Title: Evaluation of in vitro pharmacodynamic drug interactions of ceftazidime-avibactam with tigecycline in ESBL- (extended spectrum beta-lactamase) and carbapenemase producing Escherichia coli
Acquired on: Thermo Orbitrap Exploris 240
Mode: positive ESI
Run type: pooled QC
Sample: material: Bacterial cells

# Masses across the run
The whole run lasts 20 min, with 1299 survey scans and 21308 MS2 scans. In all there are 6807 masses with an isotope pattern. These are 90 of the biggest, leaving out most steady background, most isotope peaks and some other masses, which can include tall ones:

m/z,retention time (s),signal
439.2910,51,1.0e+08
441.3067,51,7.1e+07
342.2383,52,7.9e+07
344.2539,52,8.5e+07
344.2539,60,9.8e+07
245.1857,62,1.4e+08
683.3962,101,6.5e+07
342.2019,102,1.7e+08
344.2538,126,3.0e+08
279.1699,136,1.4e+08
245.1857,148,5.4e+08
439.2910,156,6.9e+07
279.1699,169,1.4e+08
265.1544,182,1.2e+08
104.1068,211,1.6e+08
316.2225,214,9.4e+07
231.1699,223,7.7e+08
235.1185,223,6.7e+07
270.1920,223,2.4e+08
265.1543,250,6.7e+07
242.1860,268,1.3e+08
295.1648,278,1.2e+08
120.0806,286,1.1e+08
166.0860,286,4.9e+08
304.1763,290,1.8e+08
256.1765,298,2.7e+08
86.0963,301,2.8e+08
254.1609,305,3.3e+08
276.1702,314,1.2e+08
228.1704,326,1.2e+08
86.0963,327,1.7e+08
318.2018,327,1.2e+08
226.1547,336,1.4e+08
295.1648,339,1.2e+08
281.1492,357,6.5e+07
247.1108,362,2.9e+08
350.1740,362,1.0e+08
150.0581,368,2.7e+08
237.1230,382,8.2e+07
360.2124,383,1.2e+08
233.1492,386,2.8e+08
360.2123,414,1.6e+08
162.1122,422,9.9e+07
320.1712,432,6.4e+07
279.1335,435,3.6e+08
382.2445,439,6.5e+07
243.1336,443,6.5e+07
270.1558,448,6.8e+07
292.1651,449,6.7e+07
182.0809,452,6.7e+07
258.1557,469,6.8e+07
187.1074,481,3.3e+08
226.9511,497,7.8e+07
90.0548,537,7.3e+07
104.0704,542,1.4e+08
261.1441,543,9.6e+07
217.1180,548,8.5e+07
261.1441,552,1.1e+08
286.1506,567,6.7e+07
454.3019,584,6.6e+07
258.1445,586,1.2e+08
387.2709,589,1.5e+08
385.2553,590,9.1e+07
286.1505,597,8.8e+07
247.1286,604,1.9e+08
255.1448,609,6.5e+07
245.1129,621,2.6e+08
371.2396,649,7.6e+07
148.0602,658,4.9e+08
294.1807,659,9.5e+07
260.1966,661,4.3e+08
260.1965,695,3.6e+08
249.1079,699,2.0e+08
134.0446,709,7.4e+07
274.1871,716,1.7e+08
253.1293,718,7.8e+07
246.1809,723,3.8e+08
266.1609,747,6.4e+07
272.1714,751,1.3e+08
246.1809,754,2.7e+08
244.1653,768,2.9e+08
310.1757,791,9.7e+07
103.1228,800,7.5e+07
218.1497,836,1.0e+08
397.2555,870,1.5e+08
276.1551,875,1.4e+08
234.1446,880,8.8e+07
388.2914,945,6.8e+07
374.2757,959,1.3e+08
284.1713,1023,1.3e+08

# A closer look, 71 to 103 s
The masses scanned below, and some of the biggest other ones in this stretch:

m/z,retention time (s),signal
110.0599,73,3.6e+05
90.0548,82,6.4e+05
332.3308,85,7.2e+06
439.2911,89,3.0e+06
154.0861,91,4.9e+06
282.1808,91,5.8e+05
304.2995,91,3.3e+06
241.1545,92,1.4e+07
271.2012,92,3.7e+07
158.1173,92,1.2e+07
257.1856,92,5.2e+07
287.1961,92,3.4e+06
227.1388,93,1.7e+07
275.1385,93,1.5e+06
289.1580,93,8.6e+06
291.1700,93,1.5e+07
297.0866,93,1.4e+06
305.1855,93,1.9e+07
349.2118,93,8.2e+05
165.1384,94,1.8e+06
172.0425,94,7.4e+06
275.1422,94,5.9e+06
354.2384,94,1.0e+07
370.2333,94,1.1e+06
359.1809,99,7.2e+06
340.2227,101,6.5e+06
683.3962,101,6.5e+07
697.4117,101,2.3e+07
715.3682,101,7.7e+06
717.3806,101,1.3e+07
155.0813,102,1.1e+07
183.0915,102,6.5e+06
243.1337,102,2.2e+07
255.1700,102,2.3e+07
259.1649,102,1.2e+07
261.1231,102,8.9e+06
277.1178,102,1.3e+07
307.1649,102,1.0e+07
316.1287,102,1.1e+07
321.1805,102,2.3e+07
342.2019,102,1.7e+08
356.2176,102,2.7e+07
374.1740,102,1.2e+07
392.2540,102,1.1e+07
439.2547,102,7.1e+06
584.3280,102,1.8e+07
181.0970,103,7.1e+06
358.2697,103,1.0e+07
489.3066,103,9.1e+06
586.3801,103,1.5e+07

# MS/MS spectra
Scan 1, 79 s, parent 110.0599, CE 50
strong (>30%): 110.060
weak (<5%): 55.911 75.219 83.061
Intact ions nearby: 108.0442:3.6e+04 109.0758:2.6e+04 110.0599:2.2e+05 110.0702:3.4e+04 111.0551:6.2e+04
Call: Ion formula probably C6H8NO+. Another ion of the same compound would help confirm this.

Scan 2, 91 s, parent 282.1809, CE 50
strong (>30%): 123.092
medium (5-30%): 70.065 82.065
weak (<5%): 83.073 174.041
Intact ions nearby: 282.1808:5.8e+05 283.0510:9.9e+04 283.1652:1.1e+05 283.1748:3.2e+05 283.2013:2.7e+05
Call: C14H24N3O3+; most likely C14H23N3O3 as [M+H]+. No structure assigned.
Peaks:
70.065 = C4H8N+
82.065 = C5H8N+
123.092 = C7H11N2+ (C7H13NO3 lost)

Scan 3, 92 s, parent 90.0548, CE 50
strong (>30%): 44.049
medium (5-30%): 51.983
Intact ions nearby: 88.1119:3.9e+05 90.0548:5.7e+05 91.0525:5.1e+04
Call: C3H8NO2+; most likely C3H7NO2 as [M+H]+. No structure assigned. This scan alone may not settle the call.
Peaks:
44.049 = C2H6N+ (CH2O2 lost)
Possible structures for C3H7NO2 [M+H]+ (probability):
46% Alanine, CC(N)C(=O)O
12% Sarcosine, CNCC(=O)O
42% none of these

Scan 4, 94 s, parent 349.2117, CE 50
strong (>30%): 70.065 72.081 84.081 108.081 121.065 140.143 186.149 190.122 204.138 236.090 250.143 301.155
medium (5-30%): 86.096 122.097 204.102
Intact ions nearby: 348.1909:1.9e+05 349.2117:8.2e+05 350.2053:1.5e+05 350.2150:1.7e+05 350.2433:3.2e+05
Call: C19H29N2O4+; most likely C19H28N2O4 as [M+H]+. No structure assigned.
Peaks:
70.065 = C4H8N+
72.081 = C4H10N+
84.081 = C5H10N+
86.096 = C5H12N+
108.081 = C7H10N+
121.065 = C8H9O+
122.097 = C8H12N+
140.143 = C9H18N+
186.149 = C10H20NO2+ (C9H9NO2 lost)
190.122 = C12H16NO+ (C7H13NO3 lost)
204.102 = C12H14NO2+ (C7H15NO2 lost)
204.138 = C13H18NO+ (C6H11NO3 lost)
250.143 = C14H20NO3+ (C5H9NO lost)
301.155 = C17H21N2O3+

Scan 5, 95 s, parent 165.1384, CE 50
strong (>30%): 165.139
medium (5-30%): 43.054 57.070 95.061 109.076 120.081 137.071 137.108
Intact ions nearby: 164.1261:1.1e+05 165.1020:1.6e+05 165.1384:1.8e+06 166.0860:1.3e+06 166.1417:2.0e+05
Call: The ion is C10H17N2+.
Peaks:
43.054 = C3H7+ (C7H10N2 lost)
57.070 = C4H9+ (C6H8N2 lost)
95.061 = C5H7N2+ (C5H10 lost)
109.076 = C6H9N2+ (C4H8 lost)
120.081 = C8H10N+ (C2H7N lost)
137.108 = C8H13N2+ (C2H4 lost)
165.139 = precursor

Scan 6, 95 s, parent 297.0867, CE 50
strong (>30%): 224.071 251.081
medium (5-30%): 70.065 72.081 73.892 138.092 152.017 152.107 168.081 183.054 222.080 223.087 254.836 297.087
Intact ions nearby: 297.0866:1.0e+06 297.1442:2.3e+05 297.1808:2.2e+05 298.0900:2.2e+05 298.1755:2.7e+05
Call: C16H13N2O4+; most likely C16H12N2O4 as [M+H]+. No structure assigned.
Peaks:
168.081 = C12H10N+ (C4H3NO4 lost)
183.054 = C11H7N2O+ (C5H6O3 lost)
223.087 = C14H11N2O+ (C2H2O3 lost)
224.071 = C14H10NO2+ (C2H3NO2 lost)
251.081 = C15H11N2O2+ (CH2O2 lost)
297.087 = precursor

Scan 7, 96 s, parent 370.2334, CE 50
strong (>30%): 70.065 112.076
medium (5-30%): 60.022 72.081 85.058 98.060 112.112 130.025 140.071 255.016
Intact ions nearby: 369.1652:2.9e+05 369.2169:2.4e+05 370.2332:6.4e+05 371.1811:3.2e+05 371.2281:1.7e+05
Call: C18H32N3O5+; most likely C18H31N3O5 as [M+H]+. No structure assigned.
Peaks:
70.065 = C4H8N+
72.081 = C4H10N+
98.060 = C5H8NO+
112.076 = C6H10NO+
112.112 = C7H14N+
130.025 = C3H4N3O3+
140.071 = C7H10NO2+

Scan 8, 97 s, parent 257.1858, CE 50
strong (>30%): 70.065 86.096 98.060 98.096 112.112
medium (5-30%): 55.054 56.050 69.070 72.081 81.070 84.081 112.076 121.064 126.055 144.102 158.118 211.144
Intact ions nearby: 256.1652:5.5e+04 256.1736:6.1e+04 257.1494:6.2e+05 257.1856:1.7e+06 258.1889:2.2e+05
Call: C13H25N2O3+; most likely C13H24N2O3 as [M+H]+. No structure assigned. Likely class: Carboxylic acids and derivatives.
Peaks:
55.054 = C4H7+
56.050 = C3H6N+
69.070 = C5H9+ (C8H16N2O3 lost)
70.065 = C4H8N+ (C9H17NO3 lost)
72.081 = C4H10N+ (C9H15NO3 lost)
81.070 = C6H9+ (C7H16N2O3 lost)
84.081 = C5H10N+ (C8H15NO3 lost)
86.096 = C5H12N+ (C8H13NO3 lost)
98.060 = C5H8NO+ (C8H17NO2 lost)
98.096 = C6H12N+ (C7H13NO3 lost)
112.076 = C6H10NO+ (C7H15NO2 lost)
112.112 = C7H14N+ (C6H11NO3 lost)
121.064 = C8H9O+
126.055 = C6H8NO2+ (C7H17NO lost)
144.102 = C7H14NO2+ (C6H11NO lost)
158.118 = C8H16NO2+ (C5H9NO lost)
211.144 = C11H19N2O2+ (C2H6O lost)

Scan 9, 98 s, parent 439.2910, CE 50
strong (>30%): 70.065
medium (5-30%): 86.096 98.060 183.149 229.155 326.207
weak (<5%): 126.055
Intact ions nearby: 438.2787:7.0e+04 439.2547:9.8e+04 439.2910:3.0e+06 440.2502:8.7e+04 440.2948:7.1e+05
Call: C22H39N4O5+; most likely C22H38N4O5 as [M+H]+. No structure assigned. Likely class: Polypeptides.
Peaks:
70.065 = C4H8N+
86.096 = C5H12N+
98.060 = C5H8NO+
183.149 = C10H19N2O+
229.155 = C11H21N2O3+
326.207 = C16H28N3O4+ (C6H11NO lost)
Possible structures for C22H38N4O5 [M+H]+ (probability):
4% CC(C)CC(N)C(=O)N1CCCC1C(=O)N1CCCC1C(=O)NC(CC(C)C)C(=O)O
4% CCC(C)C(NC(=O)C1CCCN1C(=O)C1CCCN1C(=O)C(N)CC(C)C)C(=O)O (in silico)
3% CCC(C)C(N)C(=O)N1CCCC1C(=O)N1CCCC1C(=O)NC(C(=O)O)C(C)CC (in silico)
3% CCC(C)C(N)C(=O)N1CCCC1C(=O)N1CCCC1C(=O)NC(CC(C)C)C(=O)O (in silico)
86% none of these

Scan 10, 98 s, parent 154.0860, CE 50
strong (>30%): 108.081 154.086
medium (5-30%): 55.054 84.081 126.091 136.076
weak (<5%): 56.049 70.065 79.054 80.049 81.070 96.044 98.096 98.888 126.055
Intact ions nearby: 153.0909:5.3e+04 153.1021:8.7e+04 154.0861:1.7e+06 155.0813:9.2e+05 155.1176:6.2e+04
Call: The ion is C8H12NO2+.
Peaks:
55.054 = C4H7+ (C4H5NO2 lost)
70.065 = C4H8N+ (C4H4O2 lost)
79.054 = C6H7+ (C2H5NO2 lost)
80.049 = C5H6N+ (C3H6O2 lost)
81.070 = C6H9+ (C2H3NO2 lost)
84.081 = C5H10N+ (C3H2O2 lost)
96.044 = C5H6NO+ (C3H6O lost)
98.096 = C6H12N+ (C2O2 lost)
108.081 = C7H10N+ (CH2O2 lost)
126.055 = C6H8NO2+ (C2H4 lost)
126.091 = C7H12NO+ (CO lost)
136.076 = C8H10NO+ (H2O lost)
154.086 = precursor
Possible structures for C8H11NO2 [M+H]+ (probability):
13% 3-pyrrolidin-1-yl-2H-furan-5-one, O=C1C=C(N2CCCC2)CO1
87% none of these

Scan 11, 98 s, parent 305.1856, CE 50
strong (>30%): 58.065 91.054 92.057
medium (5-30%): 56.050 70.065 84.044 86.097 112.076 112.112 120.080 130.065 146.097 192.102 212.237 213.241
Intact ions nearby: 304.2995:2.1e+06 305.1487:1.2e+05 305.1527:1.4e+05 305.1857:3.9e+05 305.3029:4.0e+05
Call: Ion formula probably C17H25N2O3+. This scan alone may not settle the call. The spectrum may be mixed.
Peaks:
56.050 = C3H6N+
58.065 = C3H8N+
70.065 = C4H8N+
84.044 = C4H6NO+
86.097 = C5H12N+
91.054 = C7H7+
112.076 = C6H10NO+ (C11H15NO2 lost)
112.112 = C7H14N+ (C10H11NO3 lost)
120.080 = C8H10N+ (C9H15NO3 lost)
130.065 = C9H8N+ (C8H17NO3 lost)
146.097 = C10H12N+ (C7H13NO3 lost)
192.102 = C11H14NO2+ (C6H11NO lost)
Possible structures (probability):
16% Ethylaminobenzylmethylcarbonyl group, CCCCC(C(=O)O)N1CCNC(Cc2ccccc2)C1=O as [M+H]+
3% CC(C)CC(NCCNC(Cc1ccccc1)C(=O)O)C(=O)O as [M+H-H2O]+ (in silico)
81% none of these

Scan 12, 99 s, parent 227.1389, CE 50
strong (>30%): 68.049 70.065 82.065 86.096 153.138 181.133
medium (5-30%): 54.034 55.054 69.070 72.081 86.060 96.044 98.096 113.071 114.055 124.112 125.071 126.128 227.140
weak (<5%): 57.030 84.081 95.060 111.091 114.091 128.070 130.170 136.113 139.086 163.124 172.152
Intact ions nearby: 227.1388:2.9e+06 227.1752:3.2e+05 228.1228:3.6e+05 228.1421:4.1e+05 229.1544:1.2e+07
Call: C11H19N2O3+; most likely C11H18N2O3 as [M+H]+. No structure assigned. Likely class: Carboxylic acids and derivatives.
Peaks:
54.034 = C3H4N+ (C8H15NO3 lost)
55.054 = C4H7+ (C7H12N2O3 lost)
68.049 = C4H6N+ (C7H13NO3 lost)
69.070 = C5H9+ (C6H10N2O3 lost)
70.065 = C4H8N+ (C7H11NO3 lost)
72.081 = C4H10N+ (C7H9NO3 lost)
82.065 = C5H8N+ (C6H11NO3 lost)
84.081 = C5H10N+ (C6H9NO3 lost)
86.060 = C4H8NO+ (C7H11NO2 lost)
86.096 = C5H12N+ (C6H7NO3 lost)
95.060 = C5H7N2+ (C6H12O3 lost)
96.044 = C5H6NO+ (C6H13NO2 lost)
98.096 = C6H12N+ (C5H7NO3 lost)
113.071 = C5H9N2O+ (C6H10O2 lost)
114.055 = C5H8NO2+ (C6H11NO lost)
124.112 = C8H14N+ (C3H5NO3 lost)
125.071 = C6H9N2O+ (C5H10O2 lost)
126.128 = C8H16N+ (C3H3NO3 lost)
139.086 = C7H11N2O+ (C4H8O2 lost)
153.138 = C9H17N2+ (C2H2O3 lost)
181.133 = C10H17N2O+ (CH2O2 lost)
227.140 = precursor
Possible structures for C11H18N2O3 [M+H]+ (probability):
12% cyclo(L-Leu-L-4-Hyp), CC(C)CC1NC(=O)C2CC(O)CN2C1=O
10% CC(C)CC1NC(=O)C2C(O)CCN2C1=O
7% CCC(C)C1NC(=O)C2C(O)CCN2C1=O
4% CCC(C)C1NC(=O)C2CCC(O)N2C1=O
4% Staphyloamide A, CCC(C)C1NC(=O)C2(O)CCCN2C1=O
63% none of these

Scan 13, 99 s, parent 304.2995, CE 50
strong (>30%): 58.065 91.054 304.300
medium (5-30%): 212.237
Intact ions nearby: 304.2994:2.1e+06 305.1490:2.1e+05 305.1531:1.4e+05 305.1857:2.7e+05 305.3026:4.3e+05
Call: The ion is C21H38N+. Likely class: Benzene and substituted derivatives.
Peaks:
58.065 = C3H8N+
91.054 = C7H7+
212.237 = C14H30N+ (C7H8 lost)
304.300 = precursor

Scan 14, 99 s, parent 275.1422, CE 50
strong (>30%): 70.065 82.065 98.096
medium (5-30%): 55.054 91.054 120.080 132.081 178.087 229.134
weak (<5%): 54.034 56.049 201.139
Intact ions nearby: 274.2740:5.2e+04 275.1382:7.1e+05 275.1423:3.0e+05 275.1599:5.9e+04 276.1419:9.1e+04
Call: C12H23N2O3S+; most likely C12H22N2O3S as [M+H]+. No structure assigned. This scan alone may not settle the call. The spectrum may be mixed.
Peaks:
54.034 = C3H4N+
55.054 = C4H7+
56.049 = C3H6N+
70.065 = C4H8N+
82.065 = C5H8N+ (C7H15NO3S lost)
91.054 = C7H7+
98.096 = C6H12N+ (C6H11NO3S lost)
120.080 = C8H10N+
132.081 = C9H10N+
178.087 = C10H12NO2+

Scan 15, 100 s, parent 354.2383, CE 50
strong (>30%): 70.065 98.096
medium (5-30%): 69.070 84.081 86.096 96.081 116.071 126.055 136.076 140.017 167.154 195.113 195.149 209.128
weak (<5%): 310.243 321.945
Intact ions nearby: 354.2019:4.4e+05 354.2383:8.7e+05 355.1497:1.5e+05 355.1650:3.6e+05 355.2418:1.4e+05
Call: C18H32N3O4+; most likely C18H31N3O4 as [M+H]+. No structure assigned.
Peaks:
69.070 = C5H9+
70.065 = C4H8N+
84.081 = C5H10N+
86.096 = C5H12N+
96.081 = C6H10N+
98.096 = C6H12N+
116.071 = C5H10NO2+
126.055 = C6H8NO2+
136.076 = C8H10NO+
167.154 = C10H19N2+ (C8H13NO4 lost)
195.113 = C10H15N2O2+ (C8H17NO2 lost)
195.149 = C11H19N2O+ (C7H13NO3 lost)
209.128 = C11H17N2O2+ (C7H15NO2 lost)

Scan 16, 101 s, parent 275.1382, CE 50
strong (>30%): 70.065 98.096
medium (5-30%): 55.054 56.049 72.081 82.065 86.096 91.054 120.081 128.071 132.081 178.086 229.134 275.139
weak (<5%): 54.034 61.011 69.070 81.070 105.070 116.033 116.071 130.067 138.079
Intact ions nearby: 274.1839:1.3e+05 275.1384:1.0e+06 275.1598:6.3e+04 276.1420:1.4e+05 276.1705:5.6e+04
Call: C15H19N2O3+; most likely C15H18N2O3 as [M+H]+. No structure assigned. Likely class: Carboxylic acids and derivatives.
Peaks:
55.054 = C4H7+
56.049 = C3H6N+
69.070 = C5H9+
70.065 = C4H8N+
72.081 = C4H10N+
81.070 = C6H9+ (C9H10N2O3 lost)
82.065 = C5H8N+ (C10H11NO3 lost)
86.096 = C5H12N+ (C10H7NO3 lost)
91.054 = C7H7+ (C8H12N2O3 lost)
98.096 = C6H12N+ (C9H7NO3 lost)
120.081 = C8H10N+ (C7H9NO3 lost)
128.071 = C6H10NO2+ (C9H9NO lost)
132.081 = C9H10N+ (C6H9NO3 lost)
178.086 = C10H12NO2+ (C5H7NO lost)
275.139 = precursor

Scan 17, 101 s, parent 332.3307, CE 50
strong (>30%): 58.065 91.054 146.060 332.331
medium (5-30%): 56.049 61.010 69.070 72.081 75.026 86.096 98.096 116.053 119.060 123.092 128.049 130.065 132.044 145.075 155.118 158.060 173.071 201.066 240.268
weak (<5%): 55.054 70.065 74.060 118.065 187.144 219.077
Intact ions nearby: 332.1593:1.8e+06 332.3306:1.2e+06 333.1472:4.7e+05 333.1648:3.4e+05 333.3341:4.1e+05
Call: The ion is C23H42N+.
Peaks:
56.049 = C3H6N+
58.065 = C3H8N+
69.070 = C5H9+
70.065 = C4H8N+
72.081 = C4H10N+
86.096 = C5H12N+
91.054 = C7H7+
98.096 = C6H12N+
240.268 = C16H34N+ (C7H8 lost)
332.331 = precursor

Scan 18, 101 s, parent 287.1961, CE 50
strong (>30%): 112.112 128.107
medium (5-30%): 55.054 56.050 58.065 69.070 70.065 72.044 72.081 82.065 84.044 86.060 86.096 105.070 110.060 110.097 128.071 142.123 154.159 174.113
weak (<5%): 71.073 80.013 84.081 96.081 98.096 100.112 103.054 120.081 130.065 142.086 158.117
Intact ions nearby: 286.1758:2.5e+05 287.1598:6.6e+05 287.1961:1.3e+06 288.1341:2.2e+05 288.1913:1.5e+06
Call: Ion formula probably C14H27N2O4+.
Peaks:
55.054 = C4H7+
56.050 = C3H6N+
58.065 = C3H8N+
69.070 = C5H9+
70.065 = C4H8N+
72.044 = C3H6NO+
72.081 = C4H10N+
82.065 = C5H8N+
84.044 = C4H6NO+
86.060 = C4H8NO+
86.096 = C5H12N+
100.112 = C6H14N+ (C8H13NO4 lost)
103.054 = C8H7+
105.070 = C8H9+
110.060 = C6H8NO+ (C8H19NO3 lost)
110.097 = C7H12N+ (C7H15NO4 lost)
112.112 = C7H14N+ (C7H13NO4 lost)
120.081 = C8H10N+
128.071 = C6H10NO2+ (C8H17NO2 lost)
128.107 = C7H14NO+ (C7H13NO3 lost)
130.065 = C9H8N+
142.086 = C7H12NO2+ (C7H15NO2 lost)
142.123 = C8H16NO+ (C6H11NO3 lost)
154.159 = C10H20N+ (C4H7NO4 lost)
158.117 = C8H16NO2+ (C6H11NO2 lost)
174.113 = C8H16NO3+ (C6H11NO lost)

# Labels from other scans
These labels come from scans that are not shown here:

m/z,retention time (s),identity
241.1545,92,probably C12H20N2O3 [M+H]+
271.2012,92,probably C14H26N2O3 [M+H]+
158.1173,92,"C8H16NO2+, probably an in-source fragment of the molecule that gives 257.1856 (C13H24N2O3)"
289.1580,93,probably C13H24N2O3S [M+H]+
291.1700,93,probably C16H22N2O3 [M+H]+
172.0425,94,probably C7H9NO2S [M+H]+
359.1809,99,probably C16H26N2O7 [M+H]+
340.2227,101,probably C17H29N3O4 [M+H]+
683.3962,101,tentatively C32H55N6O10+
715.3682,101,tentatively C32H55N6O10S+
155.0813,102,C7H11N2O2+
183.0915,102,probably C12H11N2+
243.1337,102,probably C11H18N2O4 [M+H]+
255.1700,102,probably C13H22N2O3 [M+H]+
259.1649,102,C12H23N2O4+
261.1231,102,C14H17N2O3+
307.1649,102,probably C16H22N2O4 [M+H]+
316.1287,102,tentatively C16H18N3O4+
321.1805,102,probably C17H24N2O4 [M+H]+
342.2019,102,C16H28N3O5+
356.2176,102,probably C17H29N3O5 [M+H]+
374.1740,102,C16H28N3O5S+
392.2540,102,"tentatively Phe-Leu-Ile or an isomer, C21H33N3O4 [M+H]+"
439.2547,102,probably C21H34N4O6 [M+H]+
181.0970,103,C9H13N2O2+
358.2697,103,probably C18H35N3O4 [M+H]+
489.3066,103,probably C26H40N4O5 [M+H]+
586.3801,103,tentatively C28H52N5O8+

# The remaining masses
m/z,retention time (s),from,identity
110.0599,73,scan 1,tentatively C6H8NO+
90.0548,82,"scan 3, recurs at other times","probably C3H7NO2 [M+H]+ (perhaps background, or a peak's tail)"
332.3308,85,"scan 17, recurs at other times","C23H42N+ (perhaps background, or a peak's tail)"
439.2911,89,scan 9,probably C22H38N4O5 [M+H]+
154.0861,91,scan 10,C8H12NO2+
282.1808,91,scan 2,probably C14H23N3O3 [M+H]+
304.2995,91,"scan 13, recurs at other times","C21H38N+ (perhaps background, or a peak's tail)"
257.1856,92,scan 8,probably C13H24N2O3 [M+H]+
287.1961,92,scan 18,tentatively C14H27N2O4+
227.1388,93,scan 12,probably C11H18N2O3 [M+H]+
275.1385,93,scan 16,probably C15H18N2O3 [M+H]+
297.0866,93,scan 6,probably C16H12N2O4 [M+H]+
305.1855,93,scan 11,tentatively C17H25N2O3+ (the spectrum may be mixed)
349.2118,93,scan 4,probably C19H28N2O4 [M+H]+
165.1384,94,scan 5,C10H17N2+
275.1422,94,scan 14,probably C12H22N2O3S [M+H]+ (the spectrum may be mixed)
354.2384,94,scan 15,probably C18H31N3O4 [M+H]+
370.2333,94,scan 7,probably C18H31N3O5 [M+H]+
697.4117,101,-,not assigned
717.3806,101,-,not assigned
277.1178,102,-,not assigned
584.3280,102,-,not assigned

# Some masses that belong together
- At 92 s, 2 masses probably come from one molecule, C13H24N2O3: 257.1856 [M+H]+ and 158.1173 fragment.